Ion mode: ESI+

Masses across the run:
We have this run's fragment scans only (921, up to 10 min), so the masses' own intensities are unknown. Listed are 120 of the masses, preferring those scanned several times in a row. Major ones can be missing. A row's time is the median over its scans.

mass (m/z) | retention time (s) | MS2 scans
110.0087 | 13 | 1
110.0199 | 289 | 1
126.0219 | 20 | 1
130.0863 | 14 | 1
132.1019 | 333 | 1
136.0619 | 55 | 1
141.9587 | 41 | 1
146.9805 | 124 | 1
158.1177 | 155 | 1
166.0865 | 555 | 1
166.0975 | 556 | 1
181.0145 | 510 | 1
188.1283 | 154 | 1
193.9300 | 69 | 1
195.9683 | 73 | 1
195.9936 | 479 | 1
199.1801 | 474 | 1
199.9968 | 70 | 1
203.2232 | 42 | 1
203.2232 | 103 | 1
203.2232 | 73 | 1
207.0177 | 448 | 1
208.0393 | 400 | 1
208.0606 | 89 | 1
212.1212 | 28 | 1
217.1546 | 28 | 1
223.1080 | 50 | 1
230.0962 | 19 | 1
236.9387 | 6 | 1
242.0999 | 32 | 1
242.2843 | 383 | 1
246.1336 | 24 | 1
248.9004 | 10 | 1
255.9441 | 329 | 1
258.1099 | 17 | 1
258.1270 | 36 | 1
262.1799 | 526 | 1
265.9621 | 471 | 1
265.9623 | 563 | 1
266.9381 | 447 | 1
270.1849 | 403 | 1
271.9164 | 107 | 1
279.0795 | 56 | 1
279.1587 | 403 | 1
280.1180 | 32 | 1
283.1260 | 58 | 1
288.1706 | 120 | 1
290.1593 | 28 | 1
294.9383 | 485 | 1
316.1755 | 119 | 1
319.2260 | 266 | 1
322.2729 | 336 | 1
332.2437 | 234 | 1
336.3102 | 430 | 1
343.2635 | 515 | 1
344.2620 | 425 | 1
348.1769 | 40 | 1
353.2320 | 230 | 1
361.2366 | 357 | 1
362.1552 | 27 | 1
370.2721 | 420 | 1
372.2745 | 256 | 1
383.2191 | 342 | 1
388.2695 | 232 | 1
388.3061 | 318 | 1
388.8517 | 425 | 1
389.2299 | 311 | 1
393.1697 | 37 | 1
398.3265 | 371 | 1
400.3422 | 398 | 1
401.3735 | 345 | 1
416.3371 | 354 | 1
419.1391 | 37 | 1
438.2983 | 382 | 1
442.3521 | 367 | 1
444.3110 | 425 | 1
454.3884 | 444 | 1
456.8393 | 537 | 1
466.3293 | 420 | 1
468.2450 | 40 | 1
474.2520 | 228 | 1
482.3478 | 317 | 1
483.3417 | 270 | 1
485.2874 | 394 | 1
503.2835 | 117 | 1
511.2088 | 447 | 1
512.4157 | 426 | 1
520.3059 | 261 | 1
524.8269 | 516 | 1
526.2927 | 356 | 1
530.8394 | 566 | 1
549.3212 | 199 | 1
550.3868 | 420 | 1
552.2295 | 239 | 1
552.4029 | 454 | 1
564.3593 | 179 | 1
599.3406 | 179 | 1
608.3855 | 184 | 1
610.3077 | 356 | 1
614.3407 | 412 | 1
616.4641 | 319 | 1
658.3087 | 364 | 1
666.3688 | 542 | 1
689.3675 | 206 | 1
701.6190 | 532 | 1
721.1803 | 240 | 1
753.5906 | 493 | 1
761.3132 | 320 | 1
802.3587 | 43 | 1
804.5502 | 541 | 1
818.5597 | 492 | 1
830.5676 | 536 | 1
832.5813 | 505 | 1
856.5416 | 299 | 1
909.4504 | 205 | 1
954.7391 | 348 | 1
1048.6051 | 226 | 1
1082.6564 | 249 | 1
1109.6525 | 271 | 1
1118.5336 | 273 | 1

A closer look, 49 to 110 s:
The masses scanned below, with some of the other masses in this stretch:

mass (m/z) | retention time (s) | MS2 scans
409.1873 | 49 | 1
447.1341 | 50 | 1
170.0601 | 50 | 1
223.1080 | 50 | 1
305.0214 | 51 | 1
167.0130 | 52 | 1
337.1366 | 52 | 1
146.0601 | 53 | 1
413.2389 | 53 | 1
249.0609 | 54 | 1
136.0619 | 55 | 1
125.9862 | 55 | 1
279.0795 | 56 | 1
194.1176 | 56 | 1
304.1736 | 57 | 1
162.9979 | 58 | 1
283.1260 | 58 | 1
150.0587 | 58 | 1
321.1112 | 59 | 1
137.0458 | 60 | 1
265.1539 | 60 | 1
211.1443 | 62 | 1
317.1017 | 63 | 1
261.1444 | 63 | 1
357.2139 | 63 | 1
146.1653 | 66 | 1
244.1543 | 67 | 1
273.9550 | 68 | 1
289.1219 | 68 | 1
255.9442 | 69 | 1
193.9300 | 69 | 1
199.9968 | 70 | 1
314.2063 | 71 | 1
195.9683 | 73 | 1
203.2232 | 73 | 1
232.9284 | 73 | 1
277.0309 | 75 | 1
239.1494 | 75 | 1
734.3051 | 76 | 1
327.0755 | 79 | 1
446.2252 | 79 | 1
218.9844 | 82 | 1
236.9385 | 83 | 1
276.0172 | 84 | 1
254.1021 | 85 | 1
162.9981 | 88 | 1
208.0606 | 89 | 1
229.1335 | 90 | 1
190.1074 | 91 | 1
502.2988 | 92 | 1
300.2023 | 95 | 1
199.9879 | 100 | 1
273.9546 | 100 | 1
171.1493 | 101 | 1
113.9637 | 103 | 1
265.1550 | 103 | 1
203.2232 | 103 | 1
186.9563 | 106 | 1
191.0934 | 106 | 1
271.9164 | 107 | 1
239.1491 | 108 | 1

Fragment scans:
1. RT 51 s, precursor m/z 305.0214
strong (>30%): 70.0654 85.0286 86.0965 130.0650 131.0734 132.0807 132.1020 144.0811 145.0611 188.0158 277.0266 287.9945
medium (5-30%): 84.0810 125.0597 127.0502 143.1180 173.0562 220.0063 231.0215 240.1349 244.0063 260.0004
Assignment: Reads as iron adduct ion (FeC12H13N2O4+). Estimated probability 0.71.

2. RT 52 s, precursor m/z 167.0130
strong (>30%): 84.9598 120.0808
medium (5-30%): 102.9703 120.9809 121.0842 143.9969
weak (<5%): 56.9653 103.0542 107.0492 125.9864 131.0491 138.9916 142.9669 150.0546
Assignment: Reads as calcium adduct ion (CaC5H7N2O2+). Estimated probability 0.86.

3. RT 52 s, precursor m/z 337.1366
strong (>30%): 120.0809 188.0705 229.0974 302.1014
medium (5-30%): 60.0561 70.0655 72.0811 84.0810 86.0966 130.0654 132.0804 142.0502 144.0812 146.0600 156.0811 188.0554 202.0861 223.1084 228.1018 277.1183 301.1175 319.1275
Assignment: Fragments with one fitting formula: 156.0811 C11H10N+, 144.0812 C10H10N+, 120.0809 C8H10N+, 86.0966 C5H12N+, 70.0655 C4H8N+. Possible markers: 120.0809 (phenylalanine immonium), 86.0966 (leucine or isoleucine immonium), 70.0655 (proline immonium). Tentative formulas, best first: C14H22N2NaO6+, score 0.49. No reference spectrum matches.

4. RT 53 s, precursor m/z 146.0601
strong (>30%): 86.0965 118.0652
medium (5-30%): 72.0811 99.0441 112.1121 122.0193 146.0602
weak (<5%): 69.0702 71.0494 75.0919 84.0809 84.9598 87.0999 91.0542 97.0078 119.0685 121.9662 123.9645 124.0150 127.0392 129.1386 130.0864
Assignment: Precursor loses CO to 118.0652. The ion is C9H8NO+. Much of the strong signal is not assigned to this ion.

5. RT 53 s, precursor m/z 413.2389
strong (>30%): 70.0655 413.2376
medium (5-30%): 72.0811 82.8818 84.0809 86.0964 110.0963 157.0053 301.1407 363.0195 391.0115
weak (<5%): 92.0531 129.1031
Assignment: Tentative composition C19H33N4O6+. This ion alone may not settle the call. Estimated probability 0.79.

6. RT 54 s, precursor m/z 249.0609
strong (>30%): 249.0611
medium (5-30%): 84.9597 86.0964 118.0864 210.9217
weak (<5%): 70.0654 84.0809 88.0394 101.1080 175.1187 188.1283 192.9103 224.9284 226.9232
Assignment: Fragments with one fitting formula: 88.0394 C3H6NO2+, 70.0654 C4H8N+. Possible markers: 70.0654 (proline immonium). No confident formula. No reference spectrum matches.

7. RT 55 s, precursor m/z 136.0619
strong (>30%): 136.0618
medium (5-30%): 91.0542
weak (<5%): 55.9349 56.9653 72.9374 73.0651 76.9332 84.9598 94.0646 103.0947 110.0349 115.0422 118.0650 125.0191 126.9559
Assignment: The ion is C5H6N5+. This scan alone may not settle the call.

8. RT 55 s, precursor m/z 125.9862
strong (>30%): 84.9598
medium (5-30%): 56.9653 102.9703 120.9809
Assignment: Reads as calcium adduct ion (CaC3H4NO2+). Estimated probability 0.65.

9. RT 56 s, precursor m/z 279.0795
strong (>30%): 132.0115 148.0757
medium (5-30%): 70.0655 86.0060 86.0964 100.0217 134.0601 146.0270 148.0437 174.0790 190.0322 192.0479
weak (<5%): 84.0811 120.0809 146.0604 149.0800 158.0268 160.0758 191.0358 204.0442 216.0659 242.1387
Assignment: Tentatively O=C(O)C1CSC(Cc2c[nH]c3ccc(O)cc23)N1 (C13H14N2O3S, [M+H]+). Estimated probability 0.66.
Candidates for C13H14N2O3S [M+H]+, with the chance of each: O=C(O)C1CSC(Cc2c[nH]c3ccc(O)cc23)N1: 66%; other: 34%

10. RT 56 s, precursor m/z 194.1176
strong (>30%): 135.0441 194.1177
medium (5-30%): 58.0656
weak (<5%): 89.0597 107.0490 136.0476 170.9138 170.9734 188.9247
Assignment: Precursor loses C3H9N to 135.0441. Tentatively (4-carboxyphenyl)methyl-trimethylazanium, C[N+](C)(C)Cc1ccc(C(=O)O)cc1 (C11H16NO2, [M]+). Estimated probability 0.57.
Candidates for C11H16NO2 [M]+, with the chance of each: (4-carboxyphenyl)methyl-trimethylazanium, C[N+](C)(C)Cc1ccc(C(=O)O)cc1: 57%; (3-carboxyphenyl)methyl-trimethylazanium, C[N+](C)(C)Cc1cccc(C(=O)O)c1: 6%; other: 37%

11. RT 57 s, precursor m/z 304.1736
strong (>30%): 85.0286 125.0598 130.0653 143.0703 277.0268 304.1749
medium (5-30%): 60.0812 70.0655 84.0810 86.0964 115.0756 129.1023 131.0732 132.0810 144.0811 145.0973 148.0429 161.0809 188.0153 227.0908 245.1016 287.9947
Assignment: Peaks explained: 125.0598 C7H9O2+, 85.0286 C4H5O2+. Ion C14H26NO6+, likely [M+H]+ of C14H25NO6; structure open. Estimated probability 0.87.

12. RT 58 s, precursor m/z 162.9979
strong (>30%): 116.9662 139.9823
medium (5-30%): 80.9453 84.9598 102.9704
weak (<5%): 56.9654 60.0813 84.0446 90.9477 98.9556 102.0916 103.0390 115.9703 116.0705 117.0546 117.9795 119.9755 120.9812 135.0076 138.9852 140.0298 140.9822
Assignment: Likely inorganic or metal-containing ion. This scan alone may not settle the call. Estimated probability 0.78.

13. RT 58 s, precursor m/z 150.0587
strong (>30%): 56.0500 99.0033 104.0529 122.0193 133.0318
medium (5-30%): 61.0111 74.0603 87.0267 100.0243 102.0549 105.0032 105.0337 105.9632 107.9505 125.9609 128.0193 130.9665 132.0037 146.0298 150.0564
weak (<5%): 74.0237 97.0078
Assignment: Precursor loses NH3 to 133.0318, CH2O2 to 104.0529, CH4S to 102.0549. Assigned product ions: 133.0318 C5H9O2S+, 104.0529 C4H10NS+, 56.0500 C3H6N+. Tentatively Methionine, CSCCC(N)C(=O)O (C5H11NO2S, [M+H]+). Estimated probability 0.62.
Candidates for C5H11NO2S [M+H]+, with the chance of each: Methionine, CSCCC(N)C(=O)O: 62%; other: 38%

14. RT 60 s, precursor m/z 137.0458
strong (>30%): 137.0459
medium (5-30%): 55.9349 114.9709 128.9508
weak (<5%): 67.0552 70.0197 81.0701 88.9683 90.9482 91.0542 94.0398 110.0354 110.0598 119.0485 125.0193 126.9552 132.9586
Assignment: Tentative composition C5H5N4O+. May be an in-source fragment.

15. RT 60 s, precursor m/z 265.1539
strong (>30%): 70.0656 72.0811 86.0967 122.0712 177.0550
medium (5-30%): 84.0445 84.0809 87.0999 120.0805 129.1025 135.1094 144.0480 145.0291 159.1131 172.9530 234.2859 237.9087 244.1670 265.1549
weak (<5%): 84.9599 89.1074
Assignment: The ion is C14H21N2O3+. Estimated probability 1.00. Class: Cinnamic acids and derivatives.

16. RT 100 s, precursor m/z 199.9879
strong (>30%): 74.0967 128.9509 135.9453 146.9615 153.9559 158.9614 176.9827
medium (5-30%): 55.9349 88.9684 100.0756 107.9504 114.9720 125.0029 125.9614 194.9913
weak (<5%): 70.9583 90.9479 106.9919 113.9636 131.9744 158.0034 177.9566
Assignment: Likely inorganic or metal-containing ion. Estimated probability 0.80.

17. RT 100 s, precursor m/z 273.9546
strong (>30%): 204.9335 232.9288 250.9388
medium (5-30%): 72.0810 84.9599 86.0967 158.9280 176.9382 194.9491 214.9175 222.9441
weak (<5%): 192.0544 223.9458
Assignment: Likely inorganic or metal-containing ion. Estimated probability 0.80.

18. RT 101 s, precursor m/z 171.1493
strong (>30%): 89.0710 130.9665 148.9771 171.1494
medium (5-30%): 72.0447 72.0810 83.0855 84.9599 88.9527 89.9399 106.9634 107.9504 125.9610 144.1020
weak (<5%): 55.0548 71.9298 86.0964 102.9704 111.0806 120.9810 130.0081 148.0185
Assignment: Fragments: 89.0710 C3H9N2O+, 83.0855 C6H11+, 72.0810 C4H10N+, 72.0447 C3H6NO+. Tentative composition C9H19N2O+. Much of the strong signal is not assigned to this ion.

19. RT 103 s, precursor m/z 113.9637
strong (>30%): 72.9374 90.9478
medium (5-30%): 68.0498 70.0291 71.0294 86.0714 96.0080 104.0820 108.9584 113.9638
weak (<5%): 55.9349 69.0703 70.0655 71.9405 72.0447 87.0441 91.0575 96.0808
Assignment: Reads as iron adduct ion (FeC2H4NO+). Estimated probability 0.97.

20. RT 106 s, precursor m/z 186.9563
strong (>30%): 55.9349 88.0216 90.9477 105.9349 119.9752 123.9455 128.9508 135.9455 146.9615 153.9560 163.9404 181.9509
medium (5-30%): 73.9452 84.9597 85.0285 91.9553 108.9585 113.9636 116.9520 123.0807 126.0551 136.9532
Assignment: Likely inorganic or metal-containing ion. Estimated probability 0.80.

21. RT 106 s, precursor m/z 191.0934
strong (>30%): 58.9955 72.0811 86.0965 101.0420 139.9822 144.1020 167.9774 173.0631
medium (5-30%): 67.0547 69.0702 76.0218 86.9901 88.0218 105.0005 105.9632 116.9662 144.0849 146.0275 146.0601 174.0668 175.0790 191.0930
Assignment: Ion C8H16NO2S+, likely [M+H]+ of C8H15NO2S; structure open. Estimated probability 0.90. Class: Carboxylic acids and derivatives. The selected precursor is its M+1 isotope peak.

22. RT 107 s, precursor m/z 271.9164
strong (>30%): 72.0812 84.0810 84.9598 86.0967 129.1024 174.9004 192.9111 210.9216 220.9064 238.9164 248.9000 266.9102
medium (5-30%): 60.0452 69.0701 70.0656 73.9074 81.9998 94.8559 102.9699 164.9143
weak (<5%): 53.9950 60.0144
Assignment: Likely inorganic or metal-containing ion. Estimated probability 0.80.

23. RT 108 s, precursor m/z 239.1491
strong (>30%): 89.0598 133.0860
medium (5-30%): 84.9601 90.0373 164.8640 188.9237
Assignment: Tentatively pentaethylene glycol, OCCOCCOCCOCCOCCO (C10H22O6, [M+H]+). Estimated probability 0.70. Class: Organooxygen compounds.
Candidates for C10H22O6 [M+H]+, with the chance of each: pentaethylene glycol, OCCOCCOCCOCCOCCO: 70%; other: 30%

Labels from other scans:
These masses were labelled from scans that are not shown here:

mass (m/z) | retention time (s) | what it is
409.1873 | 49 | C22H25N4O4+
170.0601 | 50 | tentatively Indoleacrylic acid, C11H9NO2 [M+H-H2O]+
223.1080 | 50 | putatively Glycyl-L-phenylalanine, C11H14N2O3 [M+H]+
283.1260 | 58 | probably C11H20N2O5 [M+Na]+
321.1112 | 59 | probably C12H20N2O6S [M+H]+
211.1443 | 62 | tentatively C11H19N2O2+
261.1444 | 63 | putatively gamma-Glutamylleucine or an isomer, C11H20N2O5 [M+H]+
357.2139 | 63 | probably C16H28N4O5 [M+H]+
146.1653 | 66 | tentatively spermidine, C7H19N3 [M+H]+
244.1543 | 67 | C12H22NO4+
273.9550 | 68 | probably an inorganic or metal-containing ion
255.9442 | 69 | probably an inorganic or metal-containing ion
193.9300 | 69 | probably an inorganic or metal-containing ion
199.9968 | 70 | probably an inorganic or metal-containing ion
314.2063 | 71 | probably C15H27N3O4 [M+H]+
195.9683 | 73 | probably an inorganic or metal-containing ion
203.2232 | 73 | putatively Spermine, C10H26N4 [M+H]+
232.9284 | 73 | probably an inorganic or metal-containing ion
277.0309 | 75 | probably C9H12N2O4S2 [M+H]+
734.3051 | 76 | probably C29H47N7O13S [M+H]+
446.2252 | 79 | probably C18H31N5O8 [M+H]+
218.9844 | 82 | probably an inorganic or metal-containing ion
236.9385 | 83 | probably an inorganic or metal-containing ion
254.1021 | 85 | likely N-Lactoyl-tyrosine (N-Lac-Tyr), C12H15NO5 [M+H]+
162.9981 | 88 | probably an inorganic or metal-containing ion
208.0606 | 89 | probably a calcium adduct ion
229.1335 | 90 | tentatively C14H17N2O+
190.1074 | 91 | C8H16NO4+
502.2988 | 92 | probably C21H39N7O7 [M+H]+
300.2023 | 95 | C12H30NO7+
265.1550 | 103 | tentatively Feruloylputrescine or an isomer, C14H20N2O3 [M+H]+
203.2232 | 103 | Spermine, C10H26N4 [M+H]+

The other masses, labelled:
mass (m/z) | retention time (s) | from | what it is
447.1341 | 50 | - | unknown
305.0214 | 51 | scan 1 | probably an iron adduct ion
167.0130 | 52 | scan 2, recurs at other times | probably a calcium adduct ion (perhaps background, or a peak's tail)
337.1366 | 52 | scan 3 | unknown
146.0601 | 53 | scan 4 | probably C9H8NO+ (the spectrum may be mixed)
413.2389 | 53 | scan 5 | tentatively C19H33N4O6+
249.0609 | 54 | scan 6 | unknown
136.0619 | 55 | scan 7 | probably C5H6N5+
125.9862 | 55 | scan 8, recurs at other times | probably a calcium adduct ion (perhaps background, or a peak's tail)
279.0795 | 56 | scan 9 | tentatively O=C(O)C1CSC(Cc2c[nH]c3ccc(O)cc23)N1, C13H14N2O3S [M+H]+
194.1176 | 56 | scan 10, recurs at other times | tentatively (4-carboxyphenyl)methyl-trimethylazanium, C11H16NO2 [M]+, usually a lab contaminant (perhaps background, or a peak's tail)
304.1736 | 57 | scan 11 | probably C14H25NO6 [M+H]+
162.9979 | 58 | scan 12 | probably an inorganic or metal-containing ion
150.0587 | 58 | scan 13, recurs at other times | tentatively Methionine, C5H11NO2S [M+H]+ (perhaps background, or a peak's tail)
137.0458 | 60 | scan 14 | tentatively C5H5N4O+
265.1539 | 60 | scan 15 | C14H21N2O3+
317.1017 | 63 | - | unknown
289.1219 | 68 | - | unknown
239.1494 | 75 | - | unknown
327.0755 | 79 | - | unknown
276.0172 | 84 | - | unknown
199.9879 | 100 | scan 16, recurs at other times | probably an inorganic or metal-containing ion (perhaps background, or a peak's tail)
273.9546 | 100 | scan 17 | probably an inorganic or metal-containing ion
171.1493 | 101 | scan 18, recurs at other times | tentatively C9H19N2O+ (the spectrum may be mixed) (perhaps background, or a peak's tail)
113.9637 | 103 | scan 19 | probably an iron adduct ion
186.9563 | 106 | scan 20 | probably an inorganic or metal-containing ion
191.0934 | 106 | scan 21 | perhaps an isotope peak of C8H16NO2S+
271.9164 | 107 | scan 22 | probably an inorganic or metal-containing ion
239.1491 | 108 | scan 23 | tentatively pentaethylene glycol, C10H22O6 [M+H]+, usually a lab contaminant